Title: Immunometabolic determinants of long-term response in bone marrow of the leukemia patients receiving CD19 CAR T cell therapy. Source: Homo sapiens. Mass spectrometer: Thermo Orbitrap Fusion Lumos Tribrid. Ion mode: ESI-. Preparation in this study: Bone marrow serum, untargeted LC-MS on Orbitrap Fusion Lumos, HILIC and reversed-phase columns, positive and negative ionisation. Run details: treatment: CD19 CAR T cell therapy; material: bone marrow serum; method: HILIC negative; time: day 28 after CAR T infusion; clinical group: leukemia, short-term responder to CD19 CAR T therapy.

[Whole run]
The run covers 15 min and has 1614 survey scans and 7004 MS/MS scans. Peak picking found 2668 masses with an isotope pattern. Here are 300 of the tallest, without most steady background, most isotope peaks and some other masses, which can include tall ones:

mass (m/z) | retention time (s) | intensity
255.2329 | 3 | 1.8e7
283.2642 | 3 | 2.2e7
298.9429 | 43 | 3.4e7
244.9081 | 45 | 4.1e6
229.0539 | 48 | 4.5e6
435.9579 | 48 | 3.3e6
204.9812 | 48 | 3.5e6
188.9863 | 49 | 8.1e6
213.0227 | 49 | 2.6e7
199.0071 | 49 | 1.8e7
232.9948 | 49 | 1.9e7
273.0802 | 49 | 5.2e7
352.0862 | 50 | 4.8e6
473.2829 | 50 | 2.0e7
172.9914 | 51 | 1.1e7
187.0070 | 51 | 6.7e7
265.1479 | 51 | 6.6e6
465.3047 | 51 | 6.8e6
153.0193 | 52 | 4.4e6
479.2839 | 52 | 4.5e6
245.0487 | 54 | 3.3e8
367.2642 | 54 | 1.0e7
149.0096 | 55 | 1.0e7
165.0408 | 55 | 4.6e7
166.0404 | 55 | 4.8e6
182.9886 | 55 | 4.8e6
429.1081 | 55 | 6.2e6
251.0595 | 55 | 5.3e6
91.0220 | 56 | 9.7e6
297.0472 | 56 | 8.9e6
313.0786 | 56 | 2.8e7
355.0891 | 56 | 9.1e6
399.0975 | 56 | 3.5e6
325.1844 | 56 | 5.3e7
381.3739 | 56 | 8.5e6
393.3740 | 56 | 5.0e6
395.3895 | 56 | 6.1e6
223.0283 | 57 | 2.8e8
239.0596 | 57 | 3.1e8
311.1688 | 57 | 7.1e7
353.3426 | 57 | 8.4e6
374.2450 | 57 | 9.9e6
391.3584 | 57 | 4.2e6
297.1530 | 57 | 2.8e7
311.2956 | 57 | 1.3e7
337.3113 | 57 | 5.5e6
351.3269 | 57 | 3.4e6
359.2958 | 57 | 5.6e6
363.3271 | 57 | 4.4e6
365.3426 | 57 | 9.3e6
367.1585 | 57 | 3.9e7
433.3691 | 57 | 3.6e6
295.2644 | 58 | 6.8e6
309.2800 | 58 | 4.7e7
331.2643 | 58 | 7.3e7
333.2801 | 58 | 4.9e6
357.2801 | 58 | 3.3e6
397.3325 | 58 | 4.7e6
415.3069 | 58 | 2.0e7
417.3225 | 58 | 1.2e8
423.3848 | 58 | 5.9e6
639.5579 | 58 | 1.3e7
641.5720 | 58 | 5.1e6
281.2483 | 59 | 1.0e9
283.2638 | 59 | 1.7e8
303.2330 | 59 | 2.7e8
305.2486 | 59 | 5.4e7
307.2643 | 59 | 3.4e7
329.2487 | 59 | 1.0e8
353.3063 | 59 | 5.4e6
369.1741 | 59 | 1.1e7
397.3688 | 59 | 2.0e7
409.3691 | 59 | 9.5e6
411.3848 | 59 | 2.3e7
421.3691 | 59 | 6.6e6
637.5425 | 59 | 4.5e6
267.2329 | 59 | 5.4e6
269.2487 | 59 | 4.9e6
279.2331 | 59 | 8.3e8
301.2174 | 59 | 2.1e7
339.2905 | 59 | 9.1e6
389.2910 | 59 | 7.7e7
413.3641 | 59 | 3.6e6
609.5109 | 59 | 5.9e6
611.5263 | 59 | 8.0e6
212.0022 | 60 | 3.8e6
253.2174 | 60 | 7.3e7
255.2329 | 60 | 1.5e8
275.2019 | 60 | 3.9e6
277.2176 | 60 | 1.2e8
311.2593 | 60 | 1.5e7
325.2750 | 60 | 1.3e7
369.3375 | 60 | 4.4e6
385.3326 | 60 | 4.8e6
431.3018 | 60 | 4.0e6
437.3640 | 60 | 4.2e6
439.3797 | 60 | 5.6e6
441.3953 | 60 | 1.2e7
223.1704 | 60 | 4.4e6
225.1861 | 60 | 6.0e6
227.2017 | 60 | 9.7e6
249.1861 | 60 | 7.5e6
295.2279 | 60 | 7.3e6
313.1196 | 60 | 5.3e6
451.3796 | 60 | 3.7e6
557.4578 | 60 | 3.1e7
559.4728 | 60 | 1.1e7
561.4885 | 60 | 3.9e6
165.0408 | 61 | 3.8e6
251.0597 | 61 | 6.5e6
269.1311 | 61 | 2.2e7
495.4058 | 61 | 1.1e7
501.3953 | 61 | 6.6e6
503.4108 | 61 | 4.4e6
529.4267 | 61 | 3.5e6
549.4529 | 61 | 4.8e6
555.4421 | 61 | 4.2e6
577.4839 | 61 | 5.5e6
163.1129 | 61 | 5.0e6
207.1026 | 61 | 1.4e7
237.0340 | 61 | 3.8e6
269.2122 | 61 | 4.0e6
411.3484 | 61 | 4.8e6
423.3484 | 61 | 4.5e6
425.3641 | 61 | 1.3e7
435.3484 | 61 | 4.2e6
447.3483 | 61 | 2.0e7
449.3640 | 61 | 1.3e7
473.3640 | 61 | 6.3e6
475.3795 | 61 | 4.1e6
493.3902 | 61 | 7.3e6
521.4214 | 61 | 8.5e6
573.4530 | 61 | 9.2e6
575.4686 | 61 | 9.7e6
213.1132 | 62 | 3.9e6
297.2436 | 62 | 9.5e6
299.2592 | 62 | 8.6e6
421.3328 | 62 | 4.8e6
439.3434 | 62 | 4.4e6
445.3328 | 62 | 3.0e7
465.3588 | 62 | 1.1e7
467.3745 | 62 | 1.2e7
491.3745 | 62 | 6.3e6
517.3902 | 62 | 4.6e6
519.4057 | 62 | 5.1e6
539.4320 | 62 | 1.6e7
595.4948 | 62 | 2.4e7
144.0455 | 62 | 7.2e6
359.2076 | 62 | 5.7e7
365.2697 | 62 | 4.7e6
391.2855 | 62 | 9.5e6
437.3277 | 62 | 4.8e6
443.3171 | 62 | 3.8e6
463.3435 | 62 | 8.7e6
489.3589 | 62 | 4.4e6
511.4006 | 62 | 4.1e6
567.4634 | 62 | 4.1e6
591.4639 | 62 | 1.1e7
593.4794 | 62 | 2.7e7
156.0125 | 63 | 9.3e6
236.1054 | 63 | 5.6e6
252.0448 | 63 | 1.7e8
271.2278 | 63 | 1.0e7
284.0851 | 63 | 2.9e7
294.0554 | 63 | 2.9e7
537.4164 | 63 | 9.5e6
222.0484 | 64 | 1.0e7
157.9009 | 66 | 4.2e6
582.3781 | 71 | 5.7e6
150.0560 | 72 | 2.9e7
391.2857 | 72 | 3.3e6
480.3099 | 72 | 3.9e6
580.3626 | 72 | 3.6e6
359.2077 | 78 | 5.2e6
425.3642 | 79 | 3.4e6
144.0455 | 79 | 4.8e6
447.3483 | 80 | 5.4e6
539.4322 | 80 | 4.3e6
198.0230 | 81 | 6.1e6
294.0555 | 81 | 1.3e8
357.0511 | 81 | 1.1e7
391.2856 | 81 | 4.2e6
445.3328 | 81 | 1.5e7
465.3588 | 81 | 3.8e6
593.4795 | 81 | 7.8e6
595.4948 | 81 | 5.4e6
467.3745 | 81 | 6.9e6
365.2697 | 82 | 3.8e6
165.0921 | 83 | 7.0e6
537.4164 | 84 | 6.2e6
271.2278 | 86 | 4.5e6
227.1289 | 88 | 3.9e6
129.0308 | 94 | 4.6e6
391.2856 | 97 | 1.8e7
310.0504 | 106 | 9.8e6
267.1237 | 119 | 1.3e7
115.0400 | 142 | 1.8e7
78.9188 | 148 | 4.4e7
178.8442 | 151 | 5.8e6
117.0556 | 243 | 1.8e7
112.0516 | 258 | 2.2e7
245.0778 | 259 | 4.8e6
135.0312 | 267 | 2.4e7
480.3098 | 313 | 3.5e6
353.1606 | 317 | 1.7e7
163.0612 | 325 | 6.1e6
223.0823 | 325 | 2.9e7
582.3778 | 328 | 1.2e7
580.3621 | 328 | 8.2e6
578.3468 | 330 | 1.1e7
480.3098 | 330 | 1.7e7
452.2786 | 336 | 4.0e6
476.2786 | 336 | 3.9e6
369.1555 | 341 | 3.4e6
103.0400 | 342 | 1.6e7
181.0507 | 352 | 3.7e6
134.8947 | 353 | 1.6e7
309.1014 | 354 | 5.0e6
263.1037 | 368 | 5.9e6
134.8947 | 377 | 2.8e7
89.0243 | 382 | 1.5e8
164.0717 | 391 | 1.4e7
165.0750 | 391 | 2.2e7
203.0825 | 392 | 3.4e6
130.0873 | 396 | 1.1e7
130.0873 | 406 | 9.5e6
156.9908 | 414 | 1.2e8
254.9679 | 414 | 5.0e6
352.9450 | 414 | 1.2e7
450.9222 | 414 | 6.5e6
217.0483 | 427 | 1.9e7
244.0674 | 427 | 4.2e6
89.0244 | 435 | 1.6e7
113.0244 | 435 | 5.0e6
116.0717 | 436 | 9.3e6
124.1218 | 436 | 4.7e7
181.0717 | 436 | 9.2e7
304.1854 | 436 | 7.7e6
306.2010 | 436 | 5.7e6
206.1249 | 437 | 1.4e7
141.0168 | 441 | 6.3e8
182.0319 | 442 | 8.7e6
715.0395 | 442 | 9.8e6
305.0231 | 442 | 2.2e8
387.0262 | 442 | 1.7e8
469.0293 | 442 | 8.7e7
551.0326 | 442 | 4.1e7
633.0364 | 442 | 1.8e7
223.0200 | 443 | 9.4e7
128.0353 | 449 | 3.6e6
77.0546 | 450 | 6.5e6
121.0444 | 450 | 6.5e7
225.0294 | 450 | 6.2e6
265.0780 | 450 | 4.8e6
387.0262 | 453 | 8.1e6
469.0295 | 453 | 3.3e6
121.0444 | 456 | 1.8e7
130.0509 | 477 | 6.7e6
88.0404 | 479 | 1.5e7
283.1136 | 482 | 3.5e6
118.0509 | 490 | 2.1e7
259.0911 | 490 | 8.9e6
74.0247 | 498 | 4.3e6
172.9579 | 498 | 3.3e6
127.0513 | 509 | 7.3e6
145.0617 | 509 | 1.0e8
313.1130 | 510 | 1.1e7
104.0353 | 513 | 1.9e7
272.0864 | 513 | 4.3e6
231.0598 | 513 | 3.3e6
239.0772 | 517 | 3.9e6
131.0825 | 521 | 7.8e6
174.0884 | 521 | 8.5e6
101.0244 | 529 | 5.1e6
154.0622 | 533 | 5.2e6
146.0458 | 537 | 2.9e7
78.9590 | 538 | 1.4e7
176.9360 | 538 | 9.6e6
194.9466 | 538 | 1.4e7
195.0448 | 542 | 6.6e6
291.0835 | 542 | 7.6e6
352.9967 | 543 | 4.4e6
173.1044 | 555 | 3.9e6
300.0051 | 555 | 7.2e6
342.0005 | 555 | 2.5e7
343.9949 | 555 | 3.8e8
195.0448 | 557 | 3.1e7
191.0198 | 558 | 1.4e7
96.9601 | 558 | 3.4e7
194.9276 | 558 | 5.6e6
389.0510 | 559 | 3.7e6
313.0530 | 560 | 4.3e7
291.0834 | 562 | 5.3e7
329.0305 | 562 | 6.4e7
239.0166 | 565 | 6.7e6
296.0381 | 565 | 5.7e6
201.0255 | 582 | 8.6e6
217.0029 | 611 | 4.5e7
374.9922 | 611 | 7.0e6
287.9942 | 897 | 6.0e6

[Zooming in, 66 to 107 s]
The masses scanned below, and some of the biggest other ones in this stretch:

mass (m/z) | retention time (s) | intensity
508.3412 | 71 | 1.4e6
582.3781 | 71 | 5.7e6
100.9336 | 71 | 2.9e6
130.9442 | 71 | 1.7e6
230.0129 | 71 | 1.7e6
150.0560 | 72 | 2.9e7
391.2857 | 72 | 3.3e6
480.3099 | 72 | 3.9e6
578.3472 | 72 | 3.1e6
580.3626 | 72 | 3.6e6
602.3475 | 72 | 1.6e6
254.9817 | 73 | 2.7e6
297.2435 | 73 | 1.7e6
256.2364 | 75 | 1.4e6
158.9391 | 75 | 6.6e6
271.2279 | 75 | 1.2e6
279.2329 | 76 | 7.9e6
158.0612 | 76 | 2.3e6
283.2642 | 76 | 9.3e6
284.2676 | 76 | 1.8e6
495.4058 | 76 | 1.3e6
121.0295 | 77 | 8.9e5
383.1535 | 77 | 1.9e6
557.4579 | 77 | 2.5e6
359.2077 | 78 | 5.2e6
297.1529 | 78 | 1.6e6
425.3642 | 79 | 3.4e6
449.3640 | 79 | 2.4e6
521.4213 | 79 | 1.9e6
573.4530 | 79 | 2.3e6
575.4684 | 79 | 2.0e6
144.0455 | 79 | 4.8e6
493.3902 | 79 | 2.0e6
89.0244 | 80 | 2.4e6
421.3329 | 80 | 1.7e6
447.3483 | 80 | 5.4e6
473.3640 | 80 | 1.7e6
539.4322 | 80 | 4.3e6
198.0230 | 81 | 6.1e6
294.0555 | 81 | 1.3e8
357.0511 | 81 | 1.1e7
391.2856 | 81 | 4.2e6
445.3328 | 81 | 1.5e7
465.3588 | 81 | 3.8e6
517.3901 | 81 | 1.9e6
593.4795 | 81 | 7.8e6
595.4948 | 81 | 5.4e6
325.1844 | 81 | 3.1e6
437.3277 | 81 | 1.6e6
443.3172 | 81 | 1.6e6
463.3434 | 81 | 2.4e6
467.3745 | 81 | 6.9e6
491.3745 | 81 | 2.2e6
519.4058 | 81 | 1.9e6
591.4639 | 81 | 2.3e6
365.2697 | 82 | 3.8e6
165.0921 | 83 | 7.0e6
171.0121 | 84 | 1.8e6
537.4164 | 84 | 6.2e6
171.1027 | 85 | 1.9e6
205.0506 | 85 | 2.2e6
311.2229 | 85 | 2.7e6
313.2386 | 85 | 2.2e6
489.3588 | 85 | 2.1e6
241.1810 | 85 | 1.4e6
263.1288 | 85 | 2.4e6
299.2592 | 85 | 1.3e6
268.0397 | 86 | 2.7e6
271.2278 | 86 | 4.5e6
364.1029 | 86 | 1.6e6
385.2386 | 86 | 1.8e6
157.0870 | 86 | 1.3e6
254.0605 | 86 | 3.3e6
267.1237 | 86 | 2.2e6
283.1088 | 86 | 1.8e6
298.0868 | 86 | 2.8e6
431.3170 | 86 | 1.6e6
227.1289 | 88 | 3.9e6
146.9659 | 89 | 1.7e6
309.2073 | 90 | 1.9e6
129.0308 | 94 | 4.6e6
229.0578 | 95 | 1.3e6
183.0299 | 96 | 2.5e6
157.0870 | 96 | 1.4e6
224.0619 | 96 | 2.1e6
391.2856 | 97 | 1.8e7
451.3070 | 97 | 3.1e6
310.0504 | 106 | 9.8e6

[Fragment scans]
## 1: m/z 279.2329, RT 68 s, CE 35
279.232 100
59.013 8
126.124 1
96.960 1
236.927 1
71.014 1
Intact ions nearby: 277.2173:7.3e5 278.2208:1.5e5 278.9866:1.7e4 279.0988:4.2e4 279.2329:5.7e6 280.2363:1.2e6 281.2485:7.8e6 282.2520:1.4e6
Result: Tentatively the lipid FA 18:2 (C18H32O2, [M-H]-).
Fragment ions: 279.232 = C18H31O2- (precursor) | 71.014 = C3H3O2- | 59.013 = C2H3O2-

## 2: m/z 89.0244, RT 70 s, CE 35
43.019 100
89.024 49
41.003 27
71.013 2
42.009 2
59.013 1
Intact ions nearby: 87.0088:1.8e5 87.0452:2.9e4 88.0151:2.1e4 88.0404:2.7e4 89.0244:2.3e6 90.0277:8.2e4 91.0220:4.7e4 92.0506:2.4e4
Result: Ion formula C3H5O3-; adduct and structure open.
Fragment ions: 89.024 = C3H5O3- (precursor) | 43.019 = C2H3O- (CH2O2 lost) | 41.003 = C2HO- (CH4O2 lost)

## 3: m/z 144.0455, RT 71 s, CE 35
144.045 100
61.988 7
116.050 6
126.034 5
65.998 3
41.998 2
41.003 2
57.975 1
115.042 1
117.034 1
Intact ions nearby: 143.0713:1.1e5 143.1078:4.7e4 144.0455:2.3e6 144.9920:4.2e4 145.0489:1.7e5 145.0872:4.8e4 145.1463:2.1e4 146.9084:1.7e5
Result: Ion formula C9H6NO-; adduct and structure open.
Fragment ions: 144.045 = C9H6NO- (precursor) | 117.034 = C8H5O- (HCN lost) | 116.050 = C8H6N- (CO lost) | 115.042 = C8H5N-• | 65.998 = C3NO- (C6H6 lost) | 41.998 = CNO- | 41.003 = C2HO-

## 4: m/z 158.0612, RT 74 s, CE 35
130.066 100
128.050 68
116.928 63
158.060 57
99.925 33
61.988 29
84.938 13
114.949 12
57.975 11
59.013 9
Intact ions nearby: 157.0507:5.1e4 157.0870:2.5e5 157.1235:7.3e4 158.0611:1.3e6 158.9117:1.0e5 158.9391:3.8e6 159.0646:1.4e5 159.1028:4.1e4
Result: Ion formula C10H8NO-; adduct and structure open. Class: Indoles and derivatives.
Fragment ions: 158.060 = C10H8NO- (precursor) | 130.066 = C9H8N- (CO lost) | 128.050 = C9H6N- (CH2O lost)

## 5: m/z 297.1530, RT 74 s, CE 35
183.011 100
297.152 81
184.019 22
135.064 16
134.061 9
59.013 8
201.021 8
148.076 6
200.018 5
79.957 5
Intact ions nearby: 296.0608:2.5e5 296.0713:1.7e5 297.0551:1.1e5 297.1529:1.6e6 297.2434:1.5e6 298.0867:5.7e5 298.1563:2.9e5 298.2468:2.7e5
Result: C16H25O3S-; most likely C16H26O3S as [M-H]-. No structure assigned. Class: Benzene and substituted derivatives.
Fragment ions: 297.152 = C16H25O3S- (precursor) | 184.019 = C8H8O3S-• | 183.011 = C8H7O3S- | 59.013 = C2H3O2-
Ranked candidates for C16H26O3S [M-H]-: 4-decylbenzenesulfonic acid, CCCCCCCCCCc1ccc(S(=O)(=O)O)cc1 (0.38) | none of these (0.62)

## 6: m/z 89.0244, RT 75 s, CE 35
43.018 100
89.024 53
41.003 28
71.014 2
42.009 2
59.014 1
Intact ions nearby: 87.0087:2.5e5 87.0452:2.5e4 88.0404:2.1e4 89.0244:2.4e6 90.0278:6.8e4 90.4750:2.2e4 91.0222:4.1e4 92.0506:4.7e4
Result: Ion formula C3H5O3-; adduct and structure open.
Fragment ions: 89.024 = C3H5O3- (precursor) | 43.018 = C2H3O- (CH2O2 lost) | 41.003 = C2HO- (CH4O2 lost)

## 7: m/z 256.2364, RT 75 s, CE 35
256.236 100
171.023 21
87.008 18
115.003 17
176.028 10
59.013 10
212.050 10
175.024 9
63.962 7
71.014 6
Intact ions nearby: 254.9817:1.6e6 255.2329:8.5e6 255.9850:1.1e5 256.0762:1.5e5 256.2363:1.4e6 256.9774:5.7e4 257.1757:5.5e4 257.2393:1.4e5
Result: Best ion formula, uncertain: C16H31O2-. The selected precursor is its M+1 isotope peak.

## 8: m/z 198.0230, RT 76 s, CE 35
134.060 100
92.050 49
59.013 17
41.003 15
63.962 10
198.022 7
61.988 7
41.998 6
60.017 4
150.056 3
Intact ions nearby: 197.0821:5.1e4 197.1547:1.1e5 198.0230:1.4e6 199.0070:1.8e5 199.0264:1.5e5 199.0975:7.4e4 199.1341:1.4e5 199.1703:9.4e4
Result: Ion formula C8H8NO3S-; adduct and structure open. Class: Benzene and substituted derivatives.
Fragment ions: 198.022 = C8H8NO3S- (precursor) | 134.060 = C8H8NO- (O2S lost) | 92.050 = C6H6N- | 59.013 = C2H3O2- | 41.998 = CNO- | 41.003 = C2HO-

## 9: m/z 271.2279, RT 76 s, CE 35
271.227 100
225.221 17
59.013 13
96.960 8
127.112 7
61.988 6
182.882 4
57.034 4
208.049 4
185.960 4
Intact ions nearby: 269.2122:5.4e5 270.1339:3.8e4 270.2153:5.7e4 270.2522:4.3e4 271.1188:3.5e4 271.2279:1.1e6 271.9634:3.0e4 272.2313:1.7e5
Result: Ion formula C16H31O3-; adduct and structure open. Class: Fatty Acyls.
Fragment ions: 271.227 = C16H31O3- (precursor) | 225.221 = C15H29O- (CH2O2 lost) | 127.112 = C8H15O- | 59.013 = C2H3O2- | 57.034 = C3H5O-

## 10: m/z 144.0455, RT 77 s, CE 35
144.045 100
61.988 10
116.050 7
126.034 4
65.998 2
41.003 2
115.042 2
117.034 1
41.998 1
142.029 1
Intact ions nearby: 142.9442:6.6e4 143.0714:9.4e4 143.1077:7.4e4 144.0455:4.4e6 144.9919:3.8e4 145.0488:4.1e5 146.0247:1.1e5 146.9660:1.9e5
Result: Ion formula C9H6NO-; adduct and structure open.
Fragment ions: 144.045 = C9H6NO- (precursor) | 117.034 = C8H5O- (HCN lost) | 116.050 = C8H6N- (CO lost) | 115.042 = C8H5N-• | 65.998 = C3NO- (C6H6 lost) | 41.998 = CNO- | 41.003 = C2HO-

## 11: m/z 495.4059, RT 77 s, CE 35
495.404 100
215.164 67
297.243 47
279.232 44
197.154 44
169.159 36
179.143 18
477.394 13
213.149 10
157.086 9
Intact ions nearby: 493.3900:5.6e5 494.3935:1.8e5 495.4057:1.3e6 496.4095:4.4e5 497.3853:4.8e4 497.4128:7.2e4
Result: Ion formula C30H55O5-; adduct and structure open.
Fragment ions: 495.404 = C30H55O5- (precursor) | 477.394 = C30H53O4- (H2O lost) | 297.243 = C18H33O3- | 279.232 = C18H31O2- | 215.164 = C12H23O3- | 213.149 = C12H21O3- | 197.154 = C12H21O2- | 179.143 = C12H19O- | 169.159 = C11H21O- | 157.086 = C8H13O3-

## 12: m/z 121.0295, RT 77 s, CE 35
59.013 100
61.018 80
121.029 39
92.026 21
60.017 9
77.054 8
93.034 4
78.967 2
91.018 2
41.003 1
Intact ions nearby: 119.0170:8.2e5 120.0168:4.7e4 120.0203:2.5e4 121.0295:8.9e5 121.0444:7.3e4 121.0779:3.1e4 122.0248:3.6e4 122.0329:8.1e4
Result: C7H5O2-; most likely C7H6O2 as [M-H]-. No structure assigned.

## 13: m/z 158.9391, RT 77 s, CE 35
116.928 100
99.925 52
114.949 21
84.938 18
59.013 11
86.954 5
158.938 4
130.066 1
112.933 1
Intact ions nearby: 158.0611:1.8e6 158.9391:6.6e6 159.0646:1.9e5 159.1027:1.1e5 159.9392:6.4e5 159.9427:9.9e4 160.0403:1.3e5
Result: Likely inorganic or metal-containing ion.

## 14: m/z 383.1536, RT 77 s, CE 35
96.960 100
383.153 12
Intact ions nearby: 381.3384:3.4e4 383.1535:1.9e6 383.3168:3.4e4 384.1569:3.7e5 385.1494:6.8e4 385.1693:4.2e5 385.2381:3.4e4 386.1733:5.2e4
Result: C19H27O6S-; most likely C19H28O6S as [M-H]-. No structure assigned. Class: Steroids and steroid derivatives. This scan alone may not settle the call.
Fragment ions: 383.153 = C19H27O6S- (precursor) | 96.960 = HO4S-
Ranked candidates for C19H28O6S [M-H]-: 3beta-sulfooxy-16alpha-hydroxy-androst-5-en-17-one, CC12CCC3C(CC=C4CC(OS(=O)(=O)O)CCC43C)C1CC(O)C2=O (0.18) | CC12CCC3C(C(O)C=C4CC(OS(=O)(=O)O)CCC43C)C1CCC2=O (0.07) | CC12CCC3C(CC=C4CC(O)(OS(=O)(=O)O)CCC43C)C1CCC2=O (0.03) | 11-ketoetiocholanolone sulfate, CC12CC(=O)C3C(CCC4CC(OS(=O)(=O)O)CCC43C)C1CCC2=O (0.03) | 19-hydroxy-17-oxoandrost-5-en-3-yl sulfuric acid, CC12CCC3C(CC=C4CC(OS(=O)(=O)O)CCC43CO)C1CCC2=O (0.03) | none of these (0.66)

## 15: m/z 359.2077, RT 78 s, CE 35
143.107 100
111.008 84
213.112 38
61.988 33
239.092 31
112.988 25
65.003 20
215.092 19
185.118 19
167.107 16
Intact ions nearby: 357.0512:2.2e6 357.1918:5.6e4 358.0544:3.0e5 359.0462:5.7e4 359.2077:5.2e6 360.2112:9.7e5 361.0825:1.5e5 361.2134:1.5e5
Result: Ion formula C18H31O7-; adduct and structure open. Class: Carboxylic acids and derivatives.
Fragment ions: 215.092 = C10H15O5- | 213.112 = C11H17O4- | 185.118 = C10H17O3- | 167.107 = C10H15O2- | 143.107 = C8H15O2- | 112.988 = C4HO4- | 111.008 = C5H3O3- | 65.003 = C4HO-

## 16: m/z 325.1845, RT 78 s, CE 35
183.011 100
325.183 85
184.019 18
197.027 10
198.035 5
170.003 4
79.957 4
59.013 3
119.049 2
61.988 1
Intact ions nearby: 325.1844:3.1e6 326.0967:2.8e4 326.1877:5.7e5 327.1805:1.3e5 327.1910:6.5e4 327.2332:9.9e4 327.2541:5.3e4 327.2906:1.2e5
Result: Tentatively 4-dodecan-6-ylbenzenesulfonic acid, CCCCCCC(CCCCC)c1ccc(S(=O)(=O)O)cc1 or a related isomer (C18H30O3S, [M-H]-). Class: Benzene and substituted derivatives.
Fragment ions: 325.183 = C18H29O3S- (precursor) | 197.027 = C9H9O3S- | 184.019 = C8H8O3S-• | 183.011 = C8H7O3S-

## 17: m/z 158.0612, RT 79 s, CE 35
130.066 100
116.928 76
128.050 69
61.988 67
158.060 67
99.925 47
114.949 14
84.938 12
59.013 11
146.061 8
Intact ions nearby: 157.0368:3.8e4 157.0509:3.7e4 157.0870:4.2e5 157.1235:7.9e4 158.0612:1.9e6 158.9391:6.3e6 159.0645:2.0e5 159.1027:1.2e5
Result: Ion formula C10H8NO-; adduct and structure open.

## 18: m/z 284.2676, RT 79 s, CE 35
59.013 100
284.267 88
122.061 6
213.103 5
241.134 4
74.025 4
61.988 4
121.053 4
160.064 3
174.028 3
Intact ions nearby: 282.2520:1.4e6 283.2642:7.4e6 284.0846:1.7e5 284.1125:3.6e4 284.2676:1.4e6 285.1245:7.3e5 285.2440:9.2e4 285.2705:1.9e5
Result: C18H35O2-; most likely C18H36O2 as [M-H]-. No structure assigned. The selected precursor is its M+1 isotope peak.

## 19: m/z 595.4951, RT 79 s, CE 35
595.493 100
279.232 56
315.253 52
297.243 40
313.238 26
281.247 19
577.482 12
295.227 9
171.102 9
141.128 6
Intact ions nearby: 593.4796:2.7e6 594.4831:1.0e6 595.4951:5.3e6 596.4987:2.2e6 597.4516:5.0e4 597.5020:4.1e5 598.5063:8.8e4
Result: Ion formula C36H67O6-; adduct and structure open. Class: Fatty Acyls.
Fragment ions: 595.493 = C36H67O6- (precursor) | 577.482 = C36H65O5- (H2O lost) | 315.253 = C18H35O4- | 313.238 = C18H33O4- | 297.243 = C18H33O3- | 295.227 = C18H31O3- | 281.247 = C18H33O2- | 279.232 = C18H31O2- | 171.102 = C9H15O3- | 141.128 = C9H17O-

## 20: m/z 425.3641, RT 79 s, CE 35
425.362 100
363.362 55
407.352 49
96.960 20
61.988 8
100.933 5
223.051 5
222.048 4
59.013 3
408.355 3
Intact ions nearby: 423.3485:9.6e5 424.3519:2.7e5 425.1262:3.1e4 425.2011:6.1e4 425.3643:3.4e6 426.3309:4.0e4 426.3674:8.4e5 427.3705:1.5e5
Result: Ion formula C26H49O4-; adduct and structure open. Class: Fatty Acyls.
Fragment ions: 425.362 = C26H49O4- (precursor) | 407.352 = C26H47O3- (H2O lost) | 363.362 = C25H47O- (CH2O3 lost) | 59.013 = C2H3O2-

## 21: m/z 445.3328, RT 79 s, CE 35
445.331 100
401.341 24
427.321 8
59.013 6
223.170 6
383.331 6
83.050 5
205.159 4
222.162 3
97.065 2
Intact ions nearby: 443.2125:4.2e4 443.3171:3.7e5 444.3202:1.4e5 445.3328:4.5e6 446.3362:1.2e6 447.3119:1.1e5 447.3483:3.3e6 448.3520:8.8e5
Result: Ion formula C28H45O4-; adduct and structure open.
Fragment ions: 445.331 = C28H45O4- (precursor) | 427.321 = C28H43O3- (H2O lost) | 401.341 = C27H45O2- (CO2 lost) | 383.331 = C27H43O- (CH2O3 lost) | 223.170 = C14H23O2- | 222.162 = C14H22O2-• | 205.159 = C14H21O- | 97.065 = C6H9O- | 83.050 = C5H7O- | 59.013 = C2H3O2-

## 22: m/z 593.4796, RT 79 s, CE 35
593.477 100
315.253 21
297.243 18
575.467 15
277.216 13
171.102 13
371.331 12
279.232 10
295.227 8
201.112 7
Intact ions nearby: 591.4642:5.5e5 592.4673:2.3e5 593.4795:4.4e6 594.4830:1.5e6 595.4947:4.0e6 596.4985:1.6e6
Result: C36H65O6-; most likely C36H66O6 as [M-H]-. No structure assigned. Class: Fatty Acyls.
Fragment ions: 593.477 = C36H65O6- (precursor) | 575.467 = C36H63O5- (H2O lost) | 371.331 = C26H43O- | 315.253 = C18H35O4- | 297.243 = C18H33O3- | 295.227 = C18H31O3- | 279.232 = C18H31O2- | 277.216 = C18H29O2- | 201.112 = C10H17O4- | 171.102 = C9H15O3-

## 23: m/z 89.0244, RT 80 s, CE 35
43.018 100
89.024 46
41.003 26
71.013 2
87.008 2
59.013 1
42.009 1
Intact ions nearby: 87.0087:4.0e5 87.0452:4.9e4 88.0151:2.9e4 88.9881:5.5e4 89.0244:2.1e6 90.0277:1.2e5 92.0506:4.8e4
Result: Ion formula C3H5O3-; adduct and structure open.
Fragment ions: 89.024 = C3H5O3- (precursor) | 43.018 = C2H3O- (CH2O2 lost) | 41.003 = C2HO- (CH4O2 lost)

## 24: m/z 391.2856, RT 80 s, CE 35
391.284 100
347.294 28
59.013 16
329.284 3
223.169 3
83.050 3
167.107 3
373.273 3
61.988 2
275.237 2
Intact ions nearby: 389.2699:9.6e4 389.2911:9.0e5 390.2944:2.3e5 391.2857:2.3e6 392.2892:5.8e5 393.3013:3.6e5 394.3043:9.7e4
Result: Ion formula C24H39O4-; adduct and structure open. Class: Fatty Acyls.
Fragment ions: 391.284 = C24H39O4- (precursor) | 373.273 = C24H37O3- (H2O lost) | 347.294 = C23H39O2- (CO2 lost) | 329.284 = C23H37O- (CH2O3 lost) | 275.237 = C19H31O- | 223.169 = C14H23O2- | 167.107 = C10H15O2- | 83.050 = C5H7O- | 59.013 = C2H3O2-

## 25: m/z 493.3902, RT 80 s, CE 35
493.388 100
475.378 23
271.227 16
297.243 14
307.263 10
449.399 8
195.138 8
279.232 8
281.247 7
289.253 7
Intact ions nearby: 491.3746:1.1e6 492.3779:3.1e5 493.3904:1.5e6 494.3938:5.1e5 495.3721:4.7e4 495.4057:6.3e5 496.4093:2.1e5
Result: Ion formula C30H53O5-; adduct and structure open.
Fragment ions: 493.388 = C30H53O5- (precursor) | 475.378 = C30H51O4- (H2O lost) | 449.399 = C29H53O3- (CO2 lost) | 307.263 = C20H35O2- | 297.243 = C18H33O3- | 289.253 = C20H33O- | 281.247 = C18H33O2- | 279.232 = C18H31O2- | 271.227 = C16H31O3- | 195.138 = C12H19O2-

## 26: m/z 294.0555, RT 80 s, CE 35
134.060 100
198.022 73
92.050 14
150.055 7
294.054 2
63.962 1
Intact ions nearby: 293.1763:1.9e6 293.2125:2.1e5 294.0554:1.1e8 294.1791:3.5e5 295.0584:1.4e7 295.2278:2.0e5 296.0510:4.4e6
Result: [M-H]- of C12H13N3O4S; best candidate, uncertain: Acetyl-sulfamethoxazole, CC(=O)Nc1ccc(S(=O)(=O)Nc2cc(C)on2)cc1. Class: Benzene and substituted derivatives.
Fragment ions: 294.054 = C12H12N3O4S- (precursor) | 198.022 = C8H8NO3S- (C4H4N2O lost) | 150.055 = C8H8NO2- | 134.060 = C8H8NO- | 92.050 = C6H6N-
Ranked candidates for C12H13N3O4S [M-H]-: Acetyl-sulfamethoxazole, CC(=O)Nc1ccc(S(=O)(=O)Nc2cc(C)on2)cc1 (0.53) | none of these (0.47)

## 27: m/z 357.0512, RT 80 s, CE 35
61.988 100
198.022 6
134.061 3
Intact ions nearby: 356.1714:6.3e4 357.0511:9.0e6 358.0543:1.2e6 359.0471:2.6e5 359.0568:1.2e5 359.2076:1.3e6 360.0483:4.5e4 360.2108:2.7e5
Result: Appears at about the same time as scan 26, and together they fit one molecule, C12H13N3O4S, as [M-H]- there and [M+NO3]- here. The ion is then C12H13N4O7S-.
Fragment ions: 198.022 = C8H8NO3S-

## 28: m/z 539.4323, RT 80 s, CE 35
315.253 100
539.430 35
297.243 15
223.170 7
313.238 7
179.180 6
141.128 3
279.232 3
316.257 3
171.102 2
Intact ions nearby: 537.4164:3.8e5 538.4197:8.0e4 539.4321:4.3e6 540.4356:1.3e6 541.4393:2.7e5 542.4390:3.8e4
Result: C32H59O6-; most likely C32H60O6 as [M-H]-. No structure assigned. Class: Fatty Acyls.
Fragment ions: 539.430 = C32H59O6- (precursor) | 315.253 = C18H35O4- | 313.238 = C18H33O4- | 297.243 = C18H33O3- | 223.170 = C14H23O2- | 179.180 = C13H23-

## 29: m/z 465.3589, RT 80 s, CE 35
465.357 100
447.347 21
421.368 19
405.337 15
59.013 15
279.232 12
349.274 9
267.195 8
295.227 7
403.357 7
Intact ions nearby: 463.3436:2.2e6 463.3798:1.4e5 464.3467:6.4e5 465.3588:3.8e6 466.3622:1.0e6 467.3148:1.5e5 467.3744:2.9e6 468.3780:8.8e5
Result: Ion formula C28H49O5-; adduct and structure open.
Fragment ions: 465.357 = C28H49O5- (precursor) | 447.347 = C28H47O4- (H2O lost) | 421.368 = C27H49O3- (CO2 lost) | 405.337 = C26H45O3- (C2H4O2 lost) | 403.357 = C27H47O2- (CH2O3 lost) | 349.274 = C22H37O3- | 295.227 = C18H31O3- | 279.232 = C18H31O2- | 267.195 = C16H27O3- | 59.013 = C2H3O2-

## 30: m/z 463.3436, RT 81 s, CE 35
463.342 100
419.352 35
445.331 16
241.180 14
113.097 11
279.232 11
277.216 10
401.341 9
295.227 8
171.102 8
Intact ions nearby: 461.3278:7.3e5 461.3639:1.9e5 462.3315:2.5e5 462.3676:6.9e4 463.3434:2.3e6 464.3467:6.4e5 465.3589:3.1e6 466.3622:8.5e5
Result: C28H47O5-; most likely C28H48O5 as [M-H]-. No structure assigned.
Fragment ions: 463.342 = C28H47O5- (precursor) | 445.331 = C28H45O4- (H2O lost) | 419.352 = C27H47O3- (CO2 lost) | 401.341 = C27H45O2- (CH2O3 lost) | 295.227 = C18H31O3- | 279.232 = C18H31O2- | 277.216 = C18H29O2- | 241.180 = C14H25O3- | 171.102 = C9H15O3- | 113.097 = C7H13O-

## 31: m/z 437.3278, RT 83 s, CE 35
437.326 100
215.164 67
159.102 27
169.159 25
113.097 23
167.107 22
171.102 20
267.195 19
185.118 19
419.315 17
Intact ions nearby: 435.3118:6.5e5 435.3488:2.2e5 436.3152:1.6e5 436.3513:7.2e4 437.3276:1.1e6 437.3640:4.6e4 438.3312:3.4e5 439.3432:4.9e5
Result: Best ion formula, uncertain: C26H45O5-.
Fragment ions: 437.326 = C26H45O5- (precursor) | 419.315 = C26H43O4- (H2O lost) | 267.195 = C16H27O3- | 215.164 = C12H23O3- | 185.118 = C10H17O3- | 171.102 = C9H15O3- | 169.159 = C11H21O- | 167.107 = C10H15O2- | 159.102 = C8H15O3- | 113.097 = C7H13O-

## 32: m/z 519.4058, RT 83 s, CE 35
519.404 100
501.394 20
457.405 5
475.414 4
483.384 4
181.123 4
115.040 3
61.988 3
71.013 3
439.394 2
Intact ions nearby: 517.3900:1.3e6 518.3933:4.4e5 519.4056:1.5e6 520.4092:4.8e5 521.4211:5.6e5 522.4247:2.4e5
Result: Ion formula C32H55O5-; adduct and structure open.
Fragment ions: 519.404 = C32H55O5- (precursor) | 501.394 = C32H53O4- (H2O lost) | 483.384 = C32H51O3- (2 H2O lost) | 475.414 = C31H55O3- (CO2 lost) | 181.123 = C11H17O2- | 115.040 = C5H7O3- | 71.013 = C3H3O2-

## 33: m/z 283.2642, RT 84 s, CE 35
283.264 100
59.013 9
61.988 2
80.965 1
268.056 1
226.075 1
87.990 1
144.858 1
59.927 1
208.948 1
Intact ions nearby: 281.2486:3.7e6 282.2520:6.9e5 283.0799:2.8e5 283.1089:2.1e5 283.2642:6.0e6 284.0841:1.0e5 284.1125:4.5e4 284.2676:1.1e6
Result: Ion formula C18H35O2-; adduct and structure open.
Fragment ions: 283.264 = C18H35O2- (precursor) | 59.013 = C2H3O2-

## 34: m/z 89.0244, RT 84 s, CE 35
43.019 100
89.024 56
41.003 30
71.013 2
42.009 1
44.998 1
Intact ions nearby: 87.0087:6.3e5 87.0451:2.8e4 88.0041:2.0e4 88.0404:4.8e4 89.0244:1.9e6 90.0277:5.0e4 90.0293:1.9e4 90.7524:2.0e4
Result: Ion formula C3H5O3-; adduct and structure open.
Fragment ions: 89.024 = C3H5O3- (precursor) | 43.019 = C2H3O- (CH2O2 lost) | 41.003 = C2HO- (CH4O2 lost)

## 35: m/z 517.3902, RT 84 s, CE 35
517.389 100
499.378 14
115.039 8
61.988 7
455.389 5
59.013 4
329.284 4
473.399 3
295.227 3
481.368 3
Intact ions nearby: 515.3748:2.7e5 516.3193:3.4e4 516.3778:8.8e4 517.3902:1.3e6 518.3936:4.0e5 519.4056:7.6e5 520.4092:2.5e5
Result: Ion formula C32H53O5-; adduct and structure open.
Fragment ions: 517.389 = C32H53O5- (precursor) | 499.378 = C32H51O4- (H2O lost) | 329.284 = C23H37O- | 295.227 = C18H31O3- | 115.039 = C5H7O3- | 59.013 = C2H3O2-

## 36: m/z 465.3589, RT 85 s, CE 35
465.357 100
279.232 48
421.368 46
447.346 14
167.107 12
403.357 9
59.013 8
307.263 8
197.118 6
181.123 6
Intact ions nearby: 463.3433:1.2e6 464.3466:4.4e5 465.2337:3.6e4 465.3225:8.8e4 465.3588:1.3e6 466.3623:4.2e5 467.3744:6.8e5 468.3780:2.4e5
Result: Ion formula C28H49O5-; adduct and structure open.
Fragment ions: 465.357 = C28H49O5- (precursor) | 447.346 = C28H47O4- (H2O lost) | 421.368 = C27H49O3- (CO2 lost) | 403.357 = C27H47O2- (CH2O3 lost) | 307.263 = C20H35O2- | 279.232 = C18H31O2- | 197.118 = C11H17O3- | 181.123 = C11H17O2- | 167.107 = C10H15O2- | 59.013 = C2H3O2-

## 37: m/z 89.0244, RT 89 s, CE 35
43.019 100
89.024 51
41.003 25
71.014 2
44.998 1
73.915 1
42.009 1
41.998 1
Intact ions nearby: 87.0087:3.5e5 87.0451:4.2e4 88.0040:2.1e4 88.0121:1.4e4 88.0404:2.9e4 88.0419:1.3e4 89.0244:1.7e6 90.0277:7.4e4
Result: Ion formula C3H5O3-; adduct and structure open.
Fragment ions: 89.024 = C3H5O3- (precursor) | 43.019 = C2H3O- (CH2O2 lost) | 41.003 = C2HO- (CH4O2 lost)

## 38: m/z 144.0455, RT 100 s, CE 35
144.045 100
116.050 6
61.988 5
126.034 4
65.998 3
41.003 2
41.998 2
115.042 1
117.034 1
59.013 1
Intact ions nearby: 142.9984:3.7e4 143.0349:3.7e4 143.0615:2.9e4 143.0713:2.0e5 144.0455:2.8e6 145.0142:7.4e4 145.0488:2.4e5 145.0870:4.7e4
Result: Ion formula C9H6NO-; adduct and structure open.
Fragment ions: 144.045 = C9H6NO- (precursor) | 117.034 = C8H5O- (HCN lost) | 116.050 = C8H6N- (CO lost) | 115.042 = C8H5N-• | 65.998 = C3NO- (C6H6 lost) | 41.998 = CNO- | 41.003 = C2HO-

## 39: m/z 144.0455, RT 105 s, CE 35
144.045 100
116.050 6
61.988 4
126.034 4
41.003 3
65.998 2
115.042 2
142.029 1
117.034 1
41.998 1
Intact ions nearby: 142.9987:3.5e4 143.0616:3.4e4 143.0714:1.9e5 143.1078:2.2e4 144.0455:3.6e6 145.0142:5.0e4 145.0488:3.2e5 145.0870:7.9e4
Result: Ion formula C9H6NO-; adduct and structure open.
Fragment ions: 144.045 = C9H6NO- (precursor) | 117.034 = C8H5O- (HCN lost) | 116.050 = C8H6N- (CO lost) | 115.042 = C8H5N-• | 65.998 = C3NO- (C6H6 lost) | 41.998 = CNO- | 41.003 = C2HO-

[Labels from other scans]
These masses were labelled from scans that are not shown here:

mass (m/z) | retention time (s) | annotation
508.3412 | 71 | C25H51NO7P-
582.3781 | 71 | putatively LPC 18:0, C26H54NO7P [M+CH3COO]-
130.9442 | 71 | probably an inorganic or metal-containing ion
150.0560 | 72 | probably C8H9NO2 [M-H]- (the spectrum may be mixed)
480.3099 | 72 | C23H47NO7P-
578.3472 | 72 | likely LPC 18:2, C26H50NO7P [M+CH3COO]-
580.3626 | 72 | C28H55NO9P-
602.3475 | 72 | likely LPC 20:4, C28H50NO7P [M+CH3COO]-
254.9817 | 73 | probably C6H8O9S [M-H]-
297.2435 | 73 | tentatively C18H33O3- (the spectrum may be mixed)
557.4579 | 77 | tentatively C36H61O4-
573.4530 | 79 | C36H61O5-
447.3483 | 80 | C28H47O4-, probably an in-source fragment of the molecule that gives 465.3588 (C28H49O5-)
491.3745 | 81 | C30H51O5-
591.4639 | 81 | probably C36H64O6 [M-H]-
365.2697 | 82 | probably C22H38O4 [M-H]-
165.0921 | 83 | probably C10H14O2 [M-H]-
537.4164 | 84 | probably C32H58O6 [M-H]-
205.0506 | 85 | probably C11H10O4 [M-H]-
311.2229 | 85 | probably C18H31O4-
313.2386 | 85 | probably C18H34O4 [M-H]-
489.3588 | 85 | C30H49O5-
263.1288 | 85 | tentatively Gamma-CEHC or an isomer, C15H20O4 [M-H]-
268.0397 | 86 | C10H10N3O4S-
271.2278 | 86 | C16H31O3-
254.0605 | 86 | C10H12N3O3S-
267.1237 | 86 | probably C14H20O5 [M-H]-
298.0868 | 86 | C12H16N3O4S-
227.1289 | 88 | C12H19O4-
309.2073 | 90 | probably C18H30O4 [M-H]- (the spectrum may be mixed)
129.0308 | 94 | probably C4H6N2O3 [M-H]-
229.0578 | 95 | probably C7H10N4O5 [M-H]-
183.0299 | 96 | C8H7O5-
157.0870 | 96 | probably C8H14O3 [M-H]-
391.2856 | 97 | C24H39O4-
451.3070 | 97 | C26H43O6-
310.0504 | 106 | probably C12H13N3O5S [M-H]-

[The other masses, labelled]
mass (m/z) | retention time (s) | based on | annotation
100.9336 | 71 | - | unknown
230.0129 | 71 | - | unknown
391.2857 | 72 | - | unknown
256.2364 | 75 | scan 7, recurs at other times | perhaps an isotope peak of C16H31O2- (perhaps background, or a peak's tail)
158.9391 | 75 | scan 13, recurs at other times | probably an inorganic or metal-containing ion (perhaps background, or a peak's tail)
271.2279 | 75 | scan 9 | C16H31O3-
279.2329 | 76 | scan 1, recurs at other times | tentatively FA 18:2, C18H32O2 [M-H]- (perhaps background, or a peak's tail)
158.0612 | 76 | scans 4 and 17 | C10H8NO-
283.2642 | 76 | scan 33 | C18H35O2-
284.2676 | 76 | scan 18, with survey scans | probably an isotope peak of 283.2642
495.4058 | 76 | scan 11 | C30H55O5-
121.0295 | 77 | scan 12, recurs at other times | probably C7H6O2 [M-H]- (perhaps background, or a peak's tail)
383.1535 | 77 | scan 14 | probably C19H28O6S [M-H]-
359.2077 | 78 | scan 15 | C18H31O7-
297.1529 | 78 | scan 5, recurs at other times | probably C16H26O3S [M-H]- (perhaps background, or a peak's tail)
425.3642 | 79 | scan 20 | C26H49O4-
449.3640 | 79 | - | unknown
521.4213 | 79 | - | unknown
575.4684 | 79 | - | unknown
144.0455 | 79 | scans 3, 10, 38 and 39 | C9H6NO-
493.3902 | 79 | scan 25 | C30H53O5-
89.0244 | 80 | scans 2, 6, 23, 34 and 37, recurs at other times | C3H5O3- (perhaps background, or a peak's tail)
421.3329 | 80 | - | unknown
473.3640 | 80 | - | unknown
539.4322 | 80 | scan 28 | probably C32H60O6 [M-H]-
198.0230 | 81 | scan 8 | C8H8NO3S-
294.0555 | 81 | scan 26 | tentatively Acetyl-sulfamethoxazole, C12H13N3O4S [M-H]-
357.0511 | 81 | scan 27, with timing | probably [M+NO3]- of the molecule that gives 294.0555 (tentatively Acetyl-sulfamethoxazole)
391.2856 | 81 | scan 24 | C24H39O4-
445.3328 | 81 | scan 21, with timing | probably [M-H-H2O]- of the molecule that gives 463.3434 (C28H48O5)
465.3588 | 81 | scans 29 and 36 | C28H49O5-
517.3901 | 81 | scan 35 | C32H53O5-
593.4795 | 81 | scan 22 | probably C36H66O6 [M-H]-
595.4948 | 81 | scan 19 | C36H67O6-
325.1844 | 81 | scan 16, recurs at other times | tentatively 4-dodecan-6-ylbenzenesulfonic acid or an isomer, C18H30O3S [M-H]-, usually a lab contaminant (perhaps background, or a peak's tail)
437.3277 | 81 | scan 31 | tentatively C26H45O5-
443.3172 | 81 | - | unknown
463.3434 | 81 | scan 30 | probably C28H48O5 [M-H]-
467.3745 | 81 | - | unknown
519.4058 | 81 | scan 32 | C32H55O5-
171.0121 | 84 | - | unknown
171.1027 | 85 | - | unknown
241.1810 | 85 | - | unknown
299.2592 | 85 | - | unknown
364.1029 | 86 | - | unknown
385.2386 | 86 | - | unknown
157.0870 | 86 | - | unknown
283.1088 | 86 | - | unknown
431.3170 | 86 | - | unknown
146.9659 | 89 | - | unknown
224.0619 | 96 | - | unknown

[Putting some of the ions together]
- At 81 s, 2 masses probably come from one molecule, tentatively Acetyl-sulfamethoxazole (C12H13N3O4S): 294.0555 [M-H]- and 357.0511 [M+NO3]-.
- At 81 s, 2 masses probably come from one molecule, C28H48O5: 463.3434 [M-H]- and 445.3328 [M-H-H2O]-.